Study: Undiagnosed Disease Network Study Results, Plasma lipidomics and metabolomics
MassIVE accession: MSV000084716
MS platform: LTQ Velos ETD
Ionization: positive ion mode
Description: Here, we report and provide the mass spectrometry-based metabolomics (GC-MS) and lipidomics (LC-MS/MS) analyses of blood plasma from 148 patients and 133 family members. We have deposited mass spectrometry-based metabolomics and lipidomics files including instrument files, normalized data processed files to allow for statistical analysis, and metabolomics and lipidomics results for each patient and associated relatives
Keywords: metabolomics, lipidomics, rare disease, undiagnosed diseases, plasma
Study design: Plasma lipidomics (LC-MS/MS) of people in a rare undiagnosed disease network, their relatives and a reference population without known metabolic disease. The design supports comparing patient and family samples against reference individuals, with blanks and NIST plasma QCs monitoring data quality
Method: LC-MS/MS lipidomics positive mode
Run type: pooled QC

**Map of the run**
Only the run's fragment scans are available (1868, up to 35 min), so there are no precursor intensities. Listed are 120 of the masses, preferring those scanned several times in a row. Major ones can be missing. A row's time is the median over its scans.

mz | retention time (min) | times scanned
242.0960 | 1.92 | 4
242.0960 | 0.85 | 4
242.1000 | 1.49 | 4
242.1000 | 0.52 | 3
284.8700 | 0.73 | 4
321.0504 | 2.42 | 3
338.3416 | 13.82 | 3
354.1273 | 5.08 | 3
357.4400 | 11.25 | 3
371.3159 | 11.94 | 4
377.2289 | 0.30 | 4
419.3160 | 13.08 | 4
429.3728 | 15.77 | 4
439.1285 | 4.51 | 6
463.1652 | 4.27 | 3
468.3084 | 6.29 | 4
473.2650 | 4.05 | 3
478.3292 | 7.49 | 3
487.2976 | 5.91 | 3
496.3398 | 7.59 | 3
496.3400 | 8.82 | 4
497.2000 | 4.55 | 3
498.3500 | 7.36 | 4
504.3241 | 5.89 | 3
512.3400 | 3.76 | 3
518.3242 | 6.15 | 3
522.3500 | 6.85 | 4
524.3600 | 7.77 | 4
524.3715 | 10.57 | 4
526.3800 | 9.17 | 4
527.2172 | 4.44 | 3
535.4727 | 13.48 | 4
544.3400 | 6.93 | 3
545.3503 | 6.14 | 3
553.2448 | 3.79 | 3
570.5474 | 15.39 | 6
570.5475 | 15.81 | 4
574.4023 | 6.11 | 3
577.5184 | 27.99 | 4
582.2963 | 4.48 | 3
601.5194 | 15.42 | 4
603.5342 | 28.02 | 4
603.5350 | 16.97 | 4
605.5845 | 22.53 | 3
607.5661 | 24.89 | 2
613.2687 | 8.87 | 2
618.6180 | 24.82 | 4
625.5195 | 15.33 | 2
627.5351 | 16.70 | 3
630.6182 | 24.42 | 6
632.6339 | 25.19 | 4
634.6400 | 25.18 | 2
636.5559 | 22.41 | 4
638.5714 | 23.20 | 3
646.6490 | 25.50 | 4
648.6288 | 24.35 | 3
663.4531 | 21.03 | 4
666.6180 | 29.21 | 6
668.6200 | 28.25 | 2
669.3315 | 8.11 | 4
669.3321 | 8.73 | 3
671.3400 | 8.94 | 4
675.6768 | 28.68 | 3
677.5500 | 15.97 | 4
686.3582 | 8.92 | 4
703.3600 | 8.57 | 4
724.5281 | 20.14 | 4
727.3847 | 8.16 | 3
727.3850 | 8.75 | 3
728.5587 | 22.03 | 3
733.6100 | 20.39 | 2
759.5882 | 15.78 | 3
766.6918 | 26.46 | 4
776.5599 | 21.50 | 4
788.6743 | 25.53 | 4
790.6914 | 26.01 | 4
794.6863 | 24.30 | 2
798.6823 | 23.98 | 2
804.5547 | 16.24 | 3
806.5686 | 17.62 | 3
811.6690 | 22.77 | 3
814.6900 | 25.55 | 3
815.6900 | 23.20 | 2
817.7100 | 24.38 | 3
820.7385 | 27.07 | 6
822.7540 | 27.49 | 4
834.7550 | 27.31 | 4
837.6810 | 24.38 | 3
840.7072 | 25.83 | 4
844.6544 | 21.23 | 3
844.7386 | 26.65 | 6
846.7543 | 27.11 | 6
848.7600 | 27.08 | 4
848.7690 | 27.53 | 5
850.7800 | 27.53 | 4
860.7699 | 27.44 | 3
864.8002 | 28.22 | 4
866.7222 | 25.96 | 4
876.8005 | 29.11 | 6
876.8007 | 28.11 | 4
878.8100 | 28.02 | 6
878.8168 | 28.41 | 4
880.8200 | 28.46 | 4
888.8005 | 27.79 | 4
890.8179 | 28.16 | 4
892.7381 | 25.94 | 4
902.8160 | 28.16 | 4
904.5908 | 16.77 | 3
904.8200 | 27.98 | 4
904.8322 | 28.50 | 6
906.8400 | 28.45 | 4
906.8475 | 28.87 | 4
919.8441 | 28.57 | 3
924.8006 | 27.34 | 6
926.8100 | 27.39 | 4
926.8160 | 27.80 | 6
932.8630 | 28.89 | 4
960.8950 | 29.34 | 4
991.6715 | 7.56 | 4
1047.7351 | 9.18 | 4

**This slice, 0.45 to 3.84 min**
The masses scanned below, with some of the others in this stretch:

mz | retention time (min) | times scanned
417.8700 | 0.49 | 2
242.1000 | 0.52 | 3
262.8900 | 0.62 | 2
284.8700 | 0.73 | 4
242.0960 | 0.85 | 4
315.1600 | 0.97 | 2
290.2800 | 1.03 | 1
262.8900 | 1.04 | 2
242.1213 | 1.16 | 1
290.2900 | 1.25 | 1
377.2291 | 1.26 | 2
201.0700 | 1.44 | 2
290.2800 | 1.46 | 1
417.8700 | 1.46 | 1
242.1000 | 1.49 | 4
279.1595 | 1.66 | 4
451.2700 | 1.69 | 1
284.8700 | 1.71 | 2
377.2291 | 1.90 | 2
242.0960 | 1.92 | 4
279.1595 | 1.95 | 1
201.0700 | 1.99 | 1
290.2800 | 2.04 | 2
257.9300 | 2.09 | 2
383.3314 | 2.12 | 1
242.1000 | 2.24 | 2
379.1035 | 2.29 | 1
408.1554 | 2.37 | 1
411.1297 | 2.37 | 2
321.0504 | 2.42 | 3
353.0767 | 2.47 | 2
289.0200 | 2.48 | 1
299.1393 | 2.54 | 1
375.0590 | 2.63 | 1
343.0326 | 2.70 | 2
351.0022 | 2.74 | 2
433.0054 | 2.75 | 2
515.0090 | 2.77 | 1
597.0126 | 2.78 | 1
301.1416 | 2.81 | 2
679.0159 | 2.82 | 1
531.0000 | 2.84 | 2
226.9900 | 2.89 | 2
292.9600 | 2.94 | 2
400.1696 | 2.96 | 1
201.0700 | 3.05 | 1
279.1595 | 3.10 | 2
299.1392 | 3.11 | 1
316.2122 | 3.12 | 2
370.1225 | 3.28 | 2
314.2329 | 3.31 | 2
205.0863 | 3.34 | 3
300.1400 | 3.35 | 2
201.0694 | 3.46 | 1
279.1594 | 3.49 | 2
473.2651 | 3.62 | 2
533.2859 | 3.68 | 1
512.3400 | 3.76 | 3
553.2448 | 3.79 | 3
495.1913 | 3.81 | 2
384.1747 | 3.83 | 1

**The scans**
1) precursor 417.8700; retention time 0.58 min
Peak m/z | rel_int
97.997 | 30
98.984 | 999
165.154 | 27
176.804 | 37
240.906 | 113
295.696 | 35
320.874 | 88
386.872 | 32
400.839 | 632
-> Likely inorganic or metal-containing ion. Confidence 0.80.

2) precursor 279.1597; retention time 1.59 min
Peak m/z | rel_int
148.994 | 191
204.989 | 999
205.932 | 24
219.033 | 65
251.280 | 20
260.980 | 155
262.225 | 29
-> Tentative composition C16H23O4+. A better scan would help confirm this. Much of the strong signal is not assigned to this ion.

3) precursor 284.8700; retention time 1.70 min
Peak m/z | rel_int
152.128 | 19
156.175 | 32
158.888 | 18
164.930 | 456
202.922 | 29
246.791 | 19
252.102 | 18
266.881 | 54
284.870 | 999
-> Likely inorganic or metal-containing ion. Confidence 0.80.

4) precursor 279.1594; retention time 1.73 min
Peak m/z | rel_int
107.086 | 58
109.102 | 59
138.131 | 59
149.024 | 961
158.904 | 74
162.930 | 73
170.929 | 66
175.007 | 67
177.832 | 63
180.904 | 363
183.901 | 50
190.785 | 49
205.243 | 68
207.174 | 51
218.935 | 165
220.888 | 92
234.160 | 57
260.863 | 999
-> The ion is C16H23O4+. A better scan would help confirm this.

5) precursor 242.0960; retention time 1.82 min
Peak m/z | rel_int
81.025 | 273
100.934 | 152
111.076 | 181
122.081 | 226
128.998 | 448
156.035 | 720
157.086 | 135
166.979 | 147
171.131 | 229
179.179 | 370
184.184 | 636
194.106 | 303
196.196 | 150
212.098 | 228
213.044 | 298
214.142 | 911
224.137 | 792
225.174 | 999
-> No formula scored well. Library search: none.

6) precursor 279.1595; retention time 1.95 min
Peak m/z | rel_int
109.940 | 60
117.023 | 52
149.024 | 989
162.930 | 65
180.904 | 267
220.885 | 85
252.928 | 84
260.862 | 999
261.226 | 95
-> The ion is C16H23O4+. A better scan would help confirm this.

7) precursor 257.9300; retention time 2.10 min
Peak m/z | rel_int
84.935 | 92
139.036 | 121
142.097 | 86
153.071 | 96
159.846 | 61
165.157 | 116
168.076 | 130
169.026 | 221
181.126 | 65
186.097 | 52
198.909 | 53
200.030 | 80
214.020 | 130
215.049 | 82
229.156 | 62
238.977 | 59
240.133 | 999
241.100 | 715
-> No formula scored well. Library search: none.

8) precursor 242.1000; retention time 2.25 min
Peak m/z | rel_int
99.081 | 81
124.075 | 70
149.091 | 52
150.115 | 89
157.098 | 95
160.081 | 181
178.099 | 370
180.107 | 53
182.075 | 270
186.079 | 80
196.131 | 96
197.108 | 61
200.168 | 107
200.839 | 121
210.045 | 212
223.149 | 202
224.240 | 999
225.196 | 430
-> By mass alone: 99.081 C6H11O+. No formula scored well. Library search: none.

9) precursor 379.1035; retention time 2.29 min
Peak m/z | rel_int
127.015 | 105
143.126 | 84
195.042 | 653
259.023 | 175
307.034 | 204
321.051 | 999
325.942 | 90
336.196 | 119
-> Ranked ion formulas (unconfirmed): C19H15N4O5+ 0.19. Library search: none.

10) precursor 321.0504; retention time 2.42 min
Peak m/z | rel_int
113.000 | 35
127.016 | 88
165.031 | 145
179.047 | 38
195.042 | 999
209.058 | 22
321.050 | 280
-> Ranked ion formulas (unconfirmed): C8H19O9P2+ 0.65. The first would be C8H18O9P2 as [M+H]+. Assuming C8H19O9P2+: fragment formulas: 195.042 C6H12O5P+, 165.031 C5H10O4P+, 127.016 C2H8O4P+. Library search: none.

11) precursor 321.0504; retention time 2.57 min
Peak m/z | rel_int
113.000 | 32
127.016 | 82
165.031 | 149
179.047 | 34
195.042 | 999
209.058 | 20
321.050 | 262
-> Ranked ion formulas (unconfirmed): C8H19O9P2+ 0.44. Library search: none.

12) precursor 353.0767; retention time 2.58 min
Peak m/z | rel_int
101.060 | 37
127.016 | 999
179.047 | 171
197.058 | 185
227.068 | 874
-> C9H23O10P2+; most likely C9H22O10P2 as [M+H]+. No structure assigned. Confidence 0.83.
Assigned peaks:
  127.016: C2H8O4P+
  179.047: C6H12O4P+
  197.058: C6H14O5P+
  227.068: C7H16O6P+
Candidates for C9H22O10P2 [M+H]+, with the chance of each:
  COP(=O)(OC)OCC(CO)(CO)COP(=O)(OC)OC (in silico): 0.18
  not listed: 0.82

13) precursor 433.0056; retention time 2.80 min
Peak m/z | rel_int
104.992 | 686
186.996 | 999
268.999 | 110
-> Likely salt cluster ion: C10H15O10Na6+. Confidence 0.87.

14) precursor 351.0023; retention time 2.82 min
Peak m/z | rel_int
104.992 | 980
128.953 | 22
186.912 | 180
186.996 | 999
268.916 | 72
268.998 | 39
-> Likely salt cluster ion: C8H12O8Na5+. Confidence 0.97.

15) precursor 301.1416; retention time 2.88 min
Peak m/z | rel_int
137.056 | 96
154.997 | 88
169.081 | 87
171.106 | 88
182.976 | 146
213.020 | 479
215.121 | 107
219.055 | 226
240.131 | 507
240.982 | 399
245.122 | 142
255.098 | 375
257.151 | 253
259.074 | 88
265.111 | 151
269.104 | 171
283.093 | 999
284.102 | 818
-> Tentative composition C16H22NaO4+. Another ion of the same compound would help confirm this. Much of the strong signal is not assigned to this ion.

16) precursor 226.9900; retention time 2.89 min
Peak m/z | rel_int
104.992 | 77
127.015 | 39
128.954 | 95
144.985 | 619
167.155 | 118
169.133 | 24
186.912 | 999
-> Likely inorganic or metal-containing ion. Confidence 0.80.

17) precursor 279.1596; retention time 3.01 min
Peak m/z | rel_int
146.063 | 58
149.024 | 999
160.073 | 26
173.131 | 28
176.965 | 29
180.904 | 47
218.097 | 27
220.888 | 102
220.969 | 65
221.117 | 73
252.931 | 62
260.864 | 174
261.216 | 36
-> C16H23O4+; most likely C16H22O4 as [M+H]+. No structure assigned. Confidence 0.91. Class: Benzene and substituted derivatives. A better scan would help confirm this.
Assigned peaks:
  149.024: C8H5O3+
  221.117: C13H17O3+

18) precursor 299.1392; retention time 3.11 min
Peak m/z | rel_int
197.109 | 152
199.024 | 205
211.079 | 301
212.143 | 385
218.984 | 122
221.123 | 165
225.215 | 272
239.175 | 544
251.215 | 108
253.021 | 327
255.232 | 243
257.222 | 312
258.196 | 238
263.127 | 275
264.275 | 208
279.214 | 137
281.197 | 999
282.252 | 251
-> Tentative composition C17H19N2O3+. A better scan would help confirm this. Much of the strong signal is not assigned to this ion.

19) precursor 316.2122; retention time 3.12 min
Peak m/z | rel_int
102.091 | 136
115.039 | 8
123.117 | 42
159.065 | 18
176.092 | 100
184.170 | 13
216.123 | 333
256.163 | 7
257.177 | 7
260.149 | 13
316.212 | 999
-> [M+H]+ of C16H29NO5; best candidate, uncertain: COC(=O)CCC(=O)OCCN1C(C)(C)CC(O)CC1(C)C. Confidence 0.63.
Assigned peaks:
  102.091: C5H12NO+
  123.117: C9H15+
  159.065: C7H11O4+
  176.092: C7H14NO4+
  216.123: C10H18NO4+
  260.149: C12H22NO5+
  316.212: C16H30NO5+ (precursor)
Candidates for C16H29NO5 [M+H]+, with the chance of each:
  COC(=O)CCC(=O)OCCN1C(C)(C)CC(O)CC1(C)C: 0.63
  C=C(CC(=O)OC)OOCCN1C(C)(C)CC(O)CC1(C)C: 0.06
  COC(=O)CCC(=O)OCCN1C(C)(C)CCC(O)C1(C)C: 0.03
  not listed: 0.28

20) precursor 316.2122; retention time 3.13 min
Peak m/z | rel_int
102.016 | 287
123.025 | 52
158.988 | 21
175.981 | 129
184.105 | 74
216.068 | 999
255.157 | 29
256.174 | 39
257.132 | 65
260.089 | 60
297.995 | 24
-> The ion is C16H30NO5+. A better scan would help confirm this. Much of the strong signal is not assigned to this ion.

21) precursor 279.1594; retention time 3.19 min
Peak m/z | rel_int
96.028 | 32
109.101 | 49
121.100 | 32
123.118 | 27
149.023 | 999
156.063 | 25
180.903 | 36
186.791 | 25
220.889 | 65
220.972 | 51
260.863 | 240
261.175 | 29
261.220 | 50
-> C16H23O4+; most likely C16H22O4 as [M+H]+. No structure assigned. Confidence 0.85. Class: Benzene and substituted derivatives.
Assigned peaks:
  109.101: C8H13+
  149.023: C8H5O3+

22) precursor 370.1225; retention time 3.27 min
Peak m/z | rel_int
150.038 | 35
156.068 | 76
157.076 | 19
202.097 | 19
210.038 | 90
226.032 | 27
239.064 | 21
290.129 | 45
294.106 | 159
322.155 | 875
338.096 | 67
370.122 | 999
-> Ranked ion formulas (unconfirmed): C16H21FN3O4S+ 0.68; C19H20N3O3S+ 0.31. The first would be C16H20FN3O4S as [M+H]+. Assuming C16H21FN3O4S+: assigned ions: 338.096 C15H17FN3O3S+, 322.155 C16H21FN3O3+, 294.106 C14H17FN3OS+, 290.129 C15H17FN3O2+. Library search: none.

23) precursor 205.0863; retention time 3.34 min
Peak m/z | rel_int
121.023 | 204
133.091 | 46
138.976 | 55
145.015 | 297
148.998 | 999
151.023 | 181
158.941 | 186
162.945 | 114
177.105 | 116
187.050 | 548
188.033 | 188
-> Tentative composition C12H13O3+. A better scan would help confirm this. Much of the strong signal is not assigned to this ion.

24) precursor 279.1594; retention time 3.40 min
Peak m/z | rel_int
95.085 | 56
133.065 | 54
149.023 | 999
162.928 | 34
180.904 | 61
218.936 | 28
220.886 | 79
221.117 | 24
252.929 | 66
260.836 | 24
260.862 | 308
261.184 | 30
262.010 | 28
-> C16H23O4+; most likely C16H22O4 as [M+H]+. No structure assigned. Confidence 0.85. Class: Benzene and substituted derivatives.
Assigned peaks:
  95.085: C7H11+
  133.065: C9H9O+
  149.023: C8H5O3+

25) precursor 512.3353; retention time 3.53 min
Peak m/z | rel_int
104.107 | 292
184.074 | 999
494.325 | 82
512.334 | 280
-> Tentatively the lipid LPC 16:0;O (C24H50NO8P, [M+H]+). Confidence 0.99.
Assigned peaks:
  104.107: C5H14NO+
  184.074: C5H15NO4P+
  494.325: C24H49NO7P+
  512.334: C24H51NO8P+ (precursor)

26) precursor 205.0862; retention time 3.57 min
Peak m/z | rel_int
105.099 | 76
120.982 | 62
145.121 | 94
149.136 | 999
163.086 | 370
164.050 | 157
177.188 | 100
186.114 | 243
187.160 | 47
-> Tentative composition C12H13O3+. A better scan would help confirm this. Much of the strong signal is not assigned to this ion.

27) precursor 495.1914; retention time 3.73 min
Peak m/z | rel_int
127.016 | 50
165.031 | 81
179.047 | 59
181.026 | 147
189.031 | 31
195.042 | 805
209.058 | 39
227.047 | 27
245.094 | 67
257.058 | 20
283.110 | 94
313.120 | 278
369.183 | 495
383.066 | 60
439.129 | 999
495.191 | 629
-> Mass differences fit C4H8 to 439.129. Ranked ion formulas (unconfirmed): C21H37O9P2+ 0.59. The first would be C21H36O9P2 as [M+H]+. Assuming C21H37O9P2+: peaks explained: 439.129 C17H29O9P2+, 383.066 C13H21O9P2+, 369.183 C19H30O5P+, 313.120 C15H22O5P+, 283.110 C14H20O4P+, 245.094 C11H18O4P+, 195.042 C6H12O5P+, 181.026 C5H10O5P+, 179.047 C6H12O4P+, 165.031 C5H10O4P+, 127.016 C2H8O4P+. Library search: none.

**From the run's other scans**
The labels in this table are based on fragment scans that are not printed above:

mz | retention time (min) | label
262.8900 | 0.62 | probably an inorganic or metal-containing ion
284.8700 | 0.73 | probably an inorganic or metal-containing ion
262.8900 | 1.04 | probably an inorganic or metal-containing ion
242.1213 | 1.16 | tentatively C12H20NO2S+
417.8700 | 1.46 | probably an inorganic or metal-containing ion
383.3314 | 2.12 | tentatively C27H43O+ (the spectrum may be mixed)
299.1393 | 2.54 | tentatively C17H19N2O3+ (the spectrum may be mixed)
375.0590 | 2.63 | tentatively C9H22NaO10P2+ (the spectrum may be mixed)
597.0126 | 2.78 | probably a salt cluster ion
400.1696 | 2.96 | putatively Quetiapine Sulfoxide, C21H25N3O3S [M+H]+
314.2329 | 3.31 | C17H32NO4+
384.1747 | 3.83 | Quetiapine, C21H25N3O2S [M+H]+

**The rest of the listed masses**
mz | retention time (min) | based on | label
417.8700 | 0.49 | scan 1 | probably an inorganic or metal-containing ion
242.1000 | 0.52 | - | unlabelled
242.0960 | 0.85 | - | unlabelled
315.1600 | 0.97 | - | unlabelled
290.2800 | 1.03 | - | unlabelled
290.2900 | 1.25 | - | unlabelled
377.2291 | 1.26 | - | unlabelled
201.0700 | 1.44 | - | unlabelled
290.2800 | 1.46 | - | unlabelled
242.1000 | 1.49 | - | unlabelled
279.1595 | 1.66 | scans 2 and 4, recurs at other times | tentatively C16H23O4+ (the spectrum may be mixed) (perhaps background, or a peak's tail)
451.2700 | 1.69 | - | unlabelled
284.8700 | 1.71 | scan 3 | probably an inorganic or metal-containing ion
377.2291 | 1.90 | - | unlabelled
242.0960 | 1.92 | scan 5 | unlabelled
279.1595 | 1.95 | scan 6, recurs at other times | probably C16H23O4+ (perhaps background, or a peak's tail)
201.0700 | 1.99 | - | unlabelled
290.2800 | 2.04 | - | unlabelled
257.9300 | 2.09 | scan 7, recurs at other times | unlabelled (perhaps background, or a peak's tail)
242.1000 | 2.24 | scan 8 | unlabelled
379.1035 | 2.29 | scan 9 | unlabelled
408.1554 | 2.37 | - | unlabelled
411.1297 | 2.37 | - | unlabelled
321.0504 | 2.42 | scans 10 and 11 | unlabelled
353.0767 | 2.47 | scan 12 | probably C9H22O10P2 [M+H]+
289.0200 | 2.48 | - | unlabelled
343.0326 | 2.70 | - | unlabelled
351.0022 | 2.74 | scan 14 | probably a salt cluster ion
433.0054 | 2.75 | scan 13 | probably a salt cluster ion
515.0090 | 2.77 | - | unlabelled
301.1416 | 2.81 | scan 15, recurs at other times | tentatively C16H22NaO4+ (the spectrum may be mixed) (perhaps background, or a peak's tail)
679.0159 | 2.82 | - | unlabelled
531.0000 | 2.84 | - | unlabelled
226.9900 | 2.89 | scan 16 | probably an inorganic or metal-containing ion
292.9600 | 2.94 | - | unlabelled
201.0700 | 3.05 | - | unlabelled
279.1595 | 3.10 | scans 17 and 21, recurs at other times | probably C16H22O4 [M+H]+ (perhaps background, or a peak's tail)
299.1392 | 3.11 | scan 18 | tentatively C17H19N2O3+ (the spectrum may be mixed)
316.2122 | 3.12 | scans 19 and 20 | tentatively COC(=O)CCC(=O)OCCN1C(C)(C)CC(O)CC1(C)C, C16H29NO5 [M+H]+, usually a lab contaminant
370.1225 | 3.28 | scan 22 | unlabelled
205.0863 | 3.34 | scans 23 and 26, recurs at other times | tentatively C12H13O3+ (the spectrum may be mixed) (perhaps background, or a peak's tail)
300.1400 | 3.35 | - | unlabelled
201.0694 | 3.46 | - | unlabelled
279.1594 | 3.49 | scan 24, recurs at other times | probably C16H22O4 [M+H]+ (perhaps background, or a peak's tail)
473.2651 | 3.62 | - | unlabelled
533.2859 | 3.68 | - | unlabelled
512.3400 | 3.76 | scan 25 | tentatively LPC 16:0;O, C24H50NO8P [M+H]+
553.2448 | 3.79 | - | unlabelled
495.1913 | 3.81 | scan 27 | unlabelled